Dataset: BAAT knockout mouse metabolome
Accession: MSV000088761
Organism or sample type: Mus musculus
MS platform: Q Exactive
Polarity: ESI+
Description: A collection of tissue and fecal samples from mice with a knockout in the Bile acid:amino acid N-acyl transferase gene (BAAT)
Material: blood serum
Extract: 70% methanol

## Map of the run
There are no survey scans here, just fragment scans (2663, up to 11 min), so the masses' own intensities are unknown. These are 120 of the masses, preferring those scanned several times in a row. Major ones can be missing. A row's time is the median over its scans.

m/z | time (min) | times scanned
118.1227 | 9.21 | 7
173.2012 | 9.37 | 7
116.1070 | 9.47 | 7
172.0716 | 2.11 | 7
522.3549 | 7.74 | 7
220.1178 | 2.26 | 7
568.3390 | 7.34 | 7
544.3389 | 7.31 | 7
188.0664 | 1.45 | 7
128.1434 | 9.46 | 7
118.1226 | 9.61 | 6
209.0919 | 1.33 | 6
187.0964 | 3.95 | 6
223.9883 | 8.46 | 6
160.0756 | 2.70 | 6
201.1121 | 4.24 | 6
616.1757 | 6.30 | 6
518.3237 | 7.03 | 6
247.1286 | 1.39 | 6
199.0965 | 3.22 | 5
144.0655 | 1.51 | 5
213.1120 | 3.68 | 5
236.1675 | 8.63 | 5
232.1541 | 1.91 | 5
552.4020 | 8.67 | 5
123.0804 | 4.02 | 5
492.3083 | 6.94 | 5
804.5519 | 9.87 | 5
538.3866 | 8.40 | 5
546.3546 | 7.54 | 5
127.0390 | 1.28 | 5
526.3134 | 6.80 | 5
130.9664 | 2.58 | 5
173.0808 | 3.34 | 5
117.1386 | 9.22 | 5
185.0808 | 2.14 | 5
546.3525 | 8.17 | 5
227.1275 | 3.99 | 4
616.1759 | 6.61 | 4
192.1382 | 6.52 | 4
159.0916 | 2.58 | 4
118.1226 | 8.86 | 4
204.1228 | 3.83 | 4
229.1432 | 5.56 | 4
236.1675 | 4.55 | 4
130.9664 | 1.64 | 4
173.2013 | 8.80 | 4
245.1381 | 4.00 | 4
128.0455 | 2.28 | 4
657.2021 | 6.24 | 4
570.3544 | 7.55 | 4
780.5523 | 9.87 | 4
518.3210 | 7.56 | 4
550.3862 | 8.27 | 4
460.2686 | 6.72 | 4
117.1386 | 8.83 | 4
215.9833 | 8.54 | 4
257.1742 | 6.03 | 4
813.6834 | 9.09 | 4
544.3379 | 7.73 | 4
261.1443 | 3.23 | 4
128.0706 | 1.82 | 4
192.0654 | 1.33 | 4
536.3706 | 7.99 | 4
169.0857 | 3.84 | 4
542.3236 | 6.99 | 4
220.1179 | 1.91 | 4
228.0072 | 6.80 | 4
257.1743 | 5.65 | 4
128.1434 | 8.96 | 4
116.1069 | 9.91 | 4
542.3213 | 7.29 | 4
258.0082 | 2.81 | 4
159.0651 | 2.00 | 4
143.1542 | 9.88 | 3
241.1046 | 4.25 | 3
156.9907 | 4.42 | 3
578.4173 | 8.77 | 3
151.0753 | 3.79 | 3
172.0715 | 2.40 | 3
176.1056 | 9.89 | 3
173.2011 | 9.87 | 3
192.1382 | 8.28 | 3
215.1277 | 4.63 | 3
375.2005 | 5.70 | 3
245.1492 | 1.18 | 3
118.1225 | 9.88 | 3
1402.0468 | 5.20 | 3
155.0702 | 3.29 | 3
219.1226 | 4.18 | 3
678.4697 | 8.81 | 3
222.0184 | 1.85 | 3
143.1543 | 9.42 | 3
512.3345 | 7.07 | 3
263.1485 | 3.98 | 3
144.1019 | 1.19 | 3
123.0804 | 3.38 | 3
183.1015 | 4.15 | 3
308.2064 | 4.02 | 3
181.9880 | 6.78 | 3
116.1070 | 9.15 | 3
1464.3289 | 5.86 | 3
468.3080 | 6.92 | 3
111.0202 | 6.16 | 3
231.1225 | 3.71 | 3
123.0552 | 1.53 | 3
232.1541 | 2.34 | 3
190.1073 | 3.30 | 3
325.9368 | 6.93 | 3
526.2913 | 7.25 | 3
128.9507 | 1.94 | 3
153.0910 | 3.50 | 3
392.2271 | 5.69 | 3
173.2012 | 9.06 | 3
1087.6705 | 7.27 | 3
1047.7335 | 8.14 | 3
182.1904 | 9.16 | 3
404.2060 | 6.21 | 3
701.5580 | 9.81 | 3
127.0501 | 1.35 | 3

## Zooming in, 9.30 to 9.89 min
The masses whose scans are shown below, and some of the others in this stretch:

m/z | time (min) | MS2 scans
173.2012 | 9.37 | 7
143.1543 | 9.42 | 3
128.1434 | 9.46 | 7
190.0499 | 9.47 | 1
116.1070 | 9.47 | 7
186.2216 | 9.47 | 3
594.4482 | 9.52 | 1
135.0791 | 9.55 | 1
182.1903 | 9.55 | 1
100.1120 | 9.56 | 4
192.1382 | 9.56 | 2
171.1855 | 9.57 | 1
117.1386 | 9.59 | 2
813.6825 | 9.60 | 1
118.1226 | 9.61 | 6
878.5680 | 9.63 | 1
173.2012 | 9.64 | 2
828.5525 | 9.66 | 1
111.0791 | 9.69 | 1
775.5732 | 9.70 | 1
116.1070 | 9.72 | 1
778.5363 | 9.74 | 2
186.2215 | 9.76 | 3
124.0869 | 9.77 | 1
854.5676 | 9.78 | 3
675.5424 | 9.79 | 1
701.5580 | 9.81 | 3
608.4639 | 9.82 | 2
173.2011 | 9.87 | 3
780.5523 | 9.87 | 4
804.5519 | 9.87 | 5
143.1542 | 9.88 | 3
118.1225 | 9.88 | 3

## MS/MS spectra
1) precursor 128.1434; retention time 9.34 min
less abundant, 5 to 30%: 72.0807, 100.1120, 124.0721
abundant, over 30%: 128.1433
Ion C8H18N+, likely [M+H]+ of C8H17N; structure open.
Peak assignments: 72.0807 C4H10N+ (loss of C4H8); 100.1120 C6H14N+ (loss of C2H4); 128.1433 C8H18N+ precursor

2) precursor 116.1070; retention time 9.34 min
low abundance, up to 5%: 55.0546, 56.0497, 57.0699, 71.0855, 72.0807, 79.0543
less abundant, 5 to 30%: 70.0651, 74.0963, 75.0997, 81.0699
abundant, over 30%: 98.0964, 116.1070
Composition C6H14NO+; not identified further. Class: Organooxygen compounds.
Peak assignments: 70.0651 C4H8N+ (loss of C2H6O); 71.0855 C5H11+ (loss of CH3NO); 72.0807 C4H10N+ (loss of C2H4O); 74.0963 C4H12N+ (loss of C2H2O); 81.0699 C6H9+ (loss of H2O + NH3); 98.0964 C6H12N+ (loss of H2O); 116.1070 C6H14NO+ precursor

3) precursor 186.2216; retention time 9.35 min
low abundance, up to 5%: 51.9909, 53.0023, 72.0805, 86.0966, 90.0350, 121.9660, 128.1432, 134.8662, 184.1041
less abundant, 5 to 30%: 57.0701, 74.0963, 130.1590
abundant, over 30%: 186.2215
Composition C12H28N+; not identified further. Class: Organonitrogen compounds.
Peak assignments: 57.0701 C4H9+; 74.0963 C4H12N+; 128.1432 C8H18N+ (loss of C4H10); 130.1590 C8H20N+ (loss of C4H8); 186.2215 C12H28N+ precursor

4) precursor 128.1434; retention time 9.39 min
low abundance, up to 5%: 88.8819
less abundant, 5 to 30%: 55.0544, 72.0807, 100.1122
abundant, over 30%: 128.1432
Composition C8H18N+; not identified further.
Peak assignments: 55.0544 C4H7+ (loss of C4H11N); 72.0807 C4H10N+ (loss of C4H8); 100.1122 C6H14N+ (loss of C2H4); 128.1432 C8H18N+ precursor

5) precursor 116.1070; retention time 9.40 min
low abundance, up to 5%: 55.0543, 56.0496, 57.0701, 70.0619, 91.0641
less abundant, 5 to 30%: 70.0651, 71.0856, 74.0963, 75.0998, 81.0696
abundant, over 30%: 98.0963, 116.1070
Composition C6H14NO+; not identified further.
Peak assignments: 56.0496 C3H6N+ (loss of C3H8O); 70.0651 C4H8N+ (loss of C2H6O); 71.0856 C5H11+ (loss of CH3NO); 74.0963 C4H12N+ (loss of C2H2O); 81.0696 C6H9+ (loss of H2O + NH3); 98.0963 C6H12N+ (loss of H2O); 116.1070 C6H14NO+ precursor

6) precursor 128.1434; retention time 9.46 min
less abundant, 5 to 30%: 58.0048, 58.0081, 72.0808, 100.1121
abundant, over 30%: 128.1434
Ion C8H18N+, likely [M+H]+ of C8H17N; structure open.
Peak assignments: 72.0808 C4H10N+ (loss of C4H8); 100.1121 C6H14N+ (loss of C2H4); 128.1434 C8H18N+ precursor

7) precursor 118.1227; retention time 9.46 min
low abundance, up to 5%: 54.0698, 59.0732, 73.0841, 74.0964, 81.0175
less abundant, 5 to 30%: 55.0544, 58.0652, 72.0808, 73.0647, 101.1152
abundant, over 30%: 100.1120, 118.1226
Ion C6H16NO+, likely [M+H]+ of C6H15NO; structure open.
Peak assignments: 55.0544 C4H7+; 58.0652 C3H8N+ (loss of C3H8O); 72.0808 C4H10N+ (loss of C2H6O); 73.0647 C4H9O+ (loss of C2H7N); 74.0964 C4H12N+ (loss of C2H4O); 100.1120 C6H14N+ (loss of H2O); 118.1226 C6H16NO+ precursor
Structure candidates for C6H15NO [M+H]+, most likely first: N,N-Diethylethanolamine, CCN(CC)CCO (38%); 3-(ethylamino)butan-2-ol, CCNC(C)C(C)O (7%); other (55%)

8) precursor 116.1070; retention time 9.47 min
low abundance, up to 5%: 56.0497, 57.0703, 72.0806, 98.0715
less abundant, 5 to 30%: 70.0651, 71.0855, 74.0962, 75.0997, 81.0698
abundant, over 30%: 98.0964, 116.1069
Composition C6H14NO+; not identified further. Class: Organooxygen compounds.
Peak assignments: 70.0651 C4H8N+ (loss of C2H6O); 71.0855 C5H11+ (loss of CH3NO); 74.0962 C4H12N+ (loss of C2H2O); 81.0698 C6H9+ (loss of H2O + NH3); 98.0964 C6H12N+ (loss of H2O); 116.1069 C6H14NO+ precursor

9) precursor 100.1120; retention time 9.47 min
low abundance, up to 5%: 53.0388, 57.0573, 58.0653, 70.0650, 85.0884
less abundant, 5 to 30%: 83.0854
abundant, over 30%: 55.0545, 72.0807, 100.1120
Composition C6H14N+; not identified further. Class: Organonitrogen compounds.
Peak assignments: 55.0545 C4H7+ (loss of C2H7N); 72.0807 C4H10N+ (loss of C2H4); 83.0854 C6H11+ (loss of NH3); 100.1120 C6H14N+ precursor

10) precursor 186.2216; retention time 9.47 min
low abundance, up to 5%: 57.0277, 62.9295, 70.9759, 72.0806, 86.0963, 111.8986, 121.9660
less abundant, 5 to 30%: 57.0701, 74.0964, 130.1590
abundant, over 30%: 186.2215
Composition C12H28N+; not identified further. Class: Organonitrogen compounds.
Peak assignments: 57.0701 C4H9+; 72.0806 C4H10N+; 74.0964 C4H12N+; 86.0963 C5H12N+; 130.1590 C8H20N+ (loss of C4H8); 186.2215 C12H28N+ precursor

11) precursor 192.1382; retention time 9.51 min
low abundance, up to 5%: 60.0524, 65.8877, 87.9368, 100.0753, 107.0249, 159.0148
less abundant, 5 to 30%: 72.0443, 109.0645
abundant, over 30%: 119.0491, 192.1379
Composition C12H18NO+; not identified further. Class: Benzene and substituted derivatives.
Peak assignments: 72.0443 C3H6NO+; 100.0753 C5H10NO+ (loss of C7H8); 109.0645 C7H9O+ (loss of C5H9N); 119.0491 C8H7O+ (loss of C4H11N); 192.1379 C12H18NO+ precursor

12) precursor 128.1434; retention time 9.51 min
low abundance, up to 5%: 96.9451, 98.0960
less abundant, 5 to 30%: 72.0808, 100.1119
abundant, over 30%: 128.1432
Composition C8H18N+; not identified further.
Peak assignments: 72.0808 C4H10N+ (loss of C4H8); 98.0960 C6H12N+ (loss of C2H6); 100.1119 C6H14N+ (loss of C2H4); 128.1432 C8H18N+ precursor
Structure candidates for C8H18N [M]+, most likely first: 1-ethyl-1-methylpiperidin-1-ium, CC[N+]1(C)CCCCC1 (11%); other (89%)

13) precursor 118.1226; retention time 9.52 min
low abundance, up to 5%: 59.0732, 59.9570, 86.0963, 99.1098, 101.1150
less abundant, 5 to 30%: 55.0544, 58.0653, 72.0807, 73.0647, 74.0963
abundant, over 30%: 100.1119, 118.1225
Ion C6H16NO+, likely [M+H]+ of C6H15NO; structure open.
Peak assignments: 55.0544 C4H7+; 58.0653 C3H8N+ (loss of C3H8O); 72.0807 C4H10N+ (loss of C2H6O); 73.0647 C4H9O+ (loss of C2H7N); 74.0963 C4H12N+ (loss of C2H4O); 100.1119 C6H14N+ (loss of H2O); 118.1225 C6H16NO+ precursor
Structure candidates for C6H15NO [M+H]+, most likely first: N,N-Diethylethanolamine, CCN(CC)CCO (38%); 3-(ethylamino)butan-2-ol, CCNC(C)C(C)O (7%); other (55%)

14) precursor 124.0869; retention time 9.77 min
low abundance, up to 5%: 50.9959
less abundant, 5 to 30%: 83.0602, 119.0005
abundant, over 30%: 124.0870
Composition C6H10N3+; not identified further.
Peak assignments: 83.0602 C4H7N2+ (loss of C2H3N); 124.0870 C6H10N3+ precursor

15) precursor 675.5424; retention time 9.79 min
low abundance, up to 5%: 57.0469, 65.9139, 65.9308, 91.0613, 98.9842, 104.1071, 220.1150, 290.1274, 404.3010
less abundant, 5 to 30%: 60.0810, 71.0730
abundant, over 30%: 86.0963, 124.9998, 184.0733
[M+H]+ of SM 32:1;O2, C37H75N2O6P (rule-based lipid annotation). Sum composition; the individual chains are not resolved.
Peak assignments: 60.0810 C3H10N+; 86.0963 C5H12N+; 124.9998 C2H6O4P+; 184.0733 C5H15NO4P+

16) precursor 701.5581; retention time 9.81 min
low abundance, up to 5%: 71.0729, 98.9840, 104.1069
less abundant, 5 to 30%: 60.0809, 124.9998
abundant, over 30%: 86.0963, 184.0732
Lipid: SM 34:2;O2 (C39H77N2O6P, [M+H]+). Sum composition; the individual chains are not resolved.
Peak assignments: 60.0809 C3H10N+; 86.0963 C5H12N+; 124.9998 C2H6O4P+; 184.0732 C5H15NO4P+

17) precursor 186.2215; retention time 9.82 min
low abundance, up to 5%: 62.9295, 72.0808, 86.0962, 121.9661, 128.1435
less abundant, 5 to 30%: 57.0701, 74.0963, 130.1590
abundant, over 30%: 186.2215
Neutral formula C12H27N ([M+H]+); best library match Tributylamine, SMILES CCCCN(CCCC)CCCC.
Peak assignments: 57.0701 C4H9+ (*CCCC); 72.0808 C4H10N+; 74.0963 C4H12N+; 86.0962 C5H12N+; 128.1435 C8H18N+ (*N(CCCC)CCCC); 130.1590 C8H20N+ (*N(CCCC)CCCC); 186.2215 C12H28N+ precursor

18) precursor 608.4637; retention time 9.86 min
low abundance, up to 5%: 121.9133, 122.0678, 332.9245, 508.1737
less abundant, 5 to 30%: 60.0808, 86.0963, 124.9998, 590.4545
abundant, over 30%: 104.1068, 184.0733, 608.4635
Level 3: LPC 24:0 | C32H66NO7P | [M+H]+.
Peak assignments: 60.0808 C3H10N+; 86.0963 C5H12N+; 104.1068 C5H14NO+; 124.9998 C2H6O4P+; 184.0733 C5H15NO4P+; 590.4545 C32H65NO6P+ (loss of H2O); 608.4635 C32H67NO7P+ precursor

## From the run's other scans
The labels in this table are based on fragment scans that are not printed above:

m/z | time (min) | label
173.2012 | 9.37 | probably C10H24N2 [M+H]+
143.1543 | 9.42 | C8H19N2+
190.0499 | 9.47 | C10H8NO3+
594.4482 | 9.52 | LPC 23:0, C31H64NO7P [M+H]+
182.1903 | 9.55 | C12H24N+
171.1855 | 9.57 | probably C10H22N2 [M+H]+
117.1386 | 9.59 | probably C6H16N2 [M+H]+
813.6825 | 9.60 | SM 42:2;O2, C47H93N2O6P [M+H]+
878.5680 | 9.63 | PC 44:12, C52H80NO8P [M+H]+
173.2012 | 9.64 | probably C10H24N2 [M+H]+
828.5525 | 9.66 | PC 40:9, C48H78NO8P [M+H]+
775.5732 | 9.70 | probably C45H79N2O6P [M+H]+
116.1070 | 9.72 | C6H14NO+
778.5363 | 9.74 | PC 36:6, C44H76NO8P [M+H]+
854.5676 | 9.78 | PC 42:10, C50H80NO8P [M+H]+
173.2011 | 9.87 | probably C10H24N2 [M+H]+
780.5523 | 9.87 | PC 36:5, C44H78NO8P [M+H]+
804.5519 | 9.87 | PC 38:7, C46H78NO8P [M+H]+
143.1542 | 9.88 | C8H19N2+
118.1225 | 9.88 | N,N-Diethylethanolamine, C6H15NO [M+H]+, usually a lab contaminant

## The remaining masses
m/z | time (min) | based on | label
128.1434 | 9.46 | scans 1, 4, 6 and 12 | probably C8H17N [M+H]+
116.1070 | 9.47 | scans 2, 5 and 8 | C6H14NO+
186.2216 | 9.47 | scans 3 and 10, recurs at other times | C12H28N+ (perhaps background, or a peak's tail)
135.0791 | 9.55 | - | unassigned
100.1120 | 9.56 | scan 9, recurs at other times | C6H14N+ (perhaps background, or a peak's tail)
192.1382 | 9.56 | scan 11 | C12H18NO+
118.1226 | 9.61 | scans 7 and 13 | probably C6H15NO [M+H]+
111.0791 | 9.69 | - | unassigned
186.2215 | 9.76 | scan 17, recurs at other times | putatively Tributylamine, C12H27N [M+H]+, usually a lab contaminant (perhaps background, or a peak's tail)
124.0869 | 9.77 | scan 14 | C6H10N3+
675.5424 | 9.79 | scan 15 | SM 32:1;O2, C37H75N2O6P [M+H]+
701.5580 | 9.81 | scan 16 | SM 34:2;O2, C39H77N2O6P [M+H]+
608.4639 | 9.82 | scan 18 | LPC 24:0, C32H66NO7P [M+H]+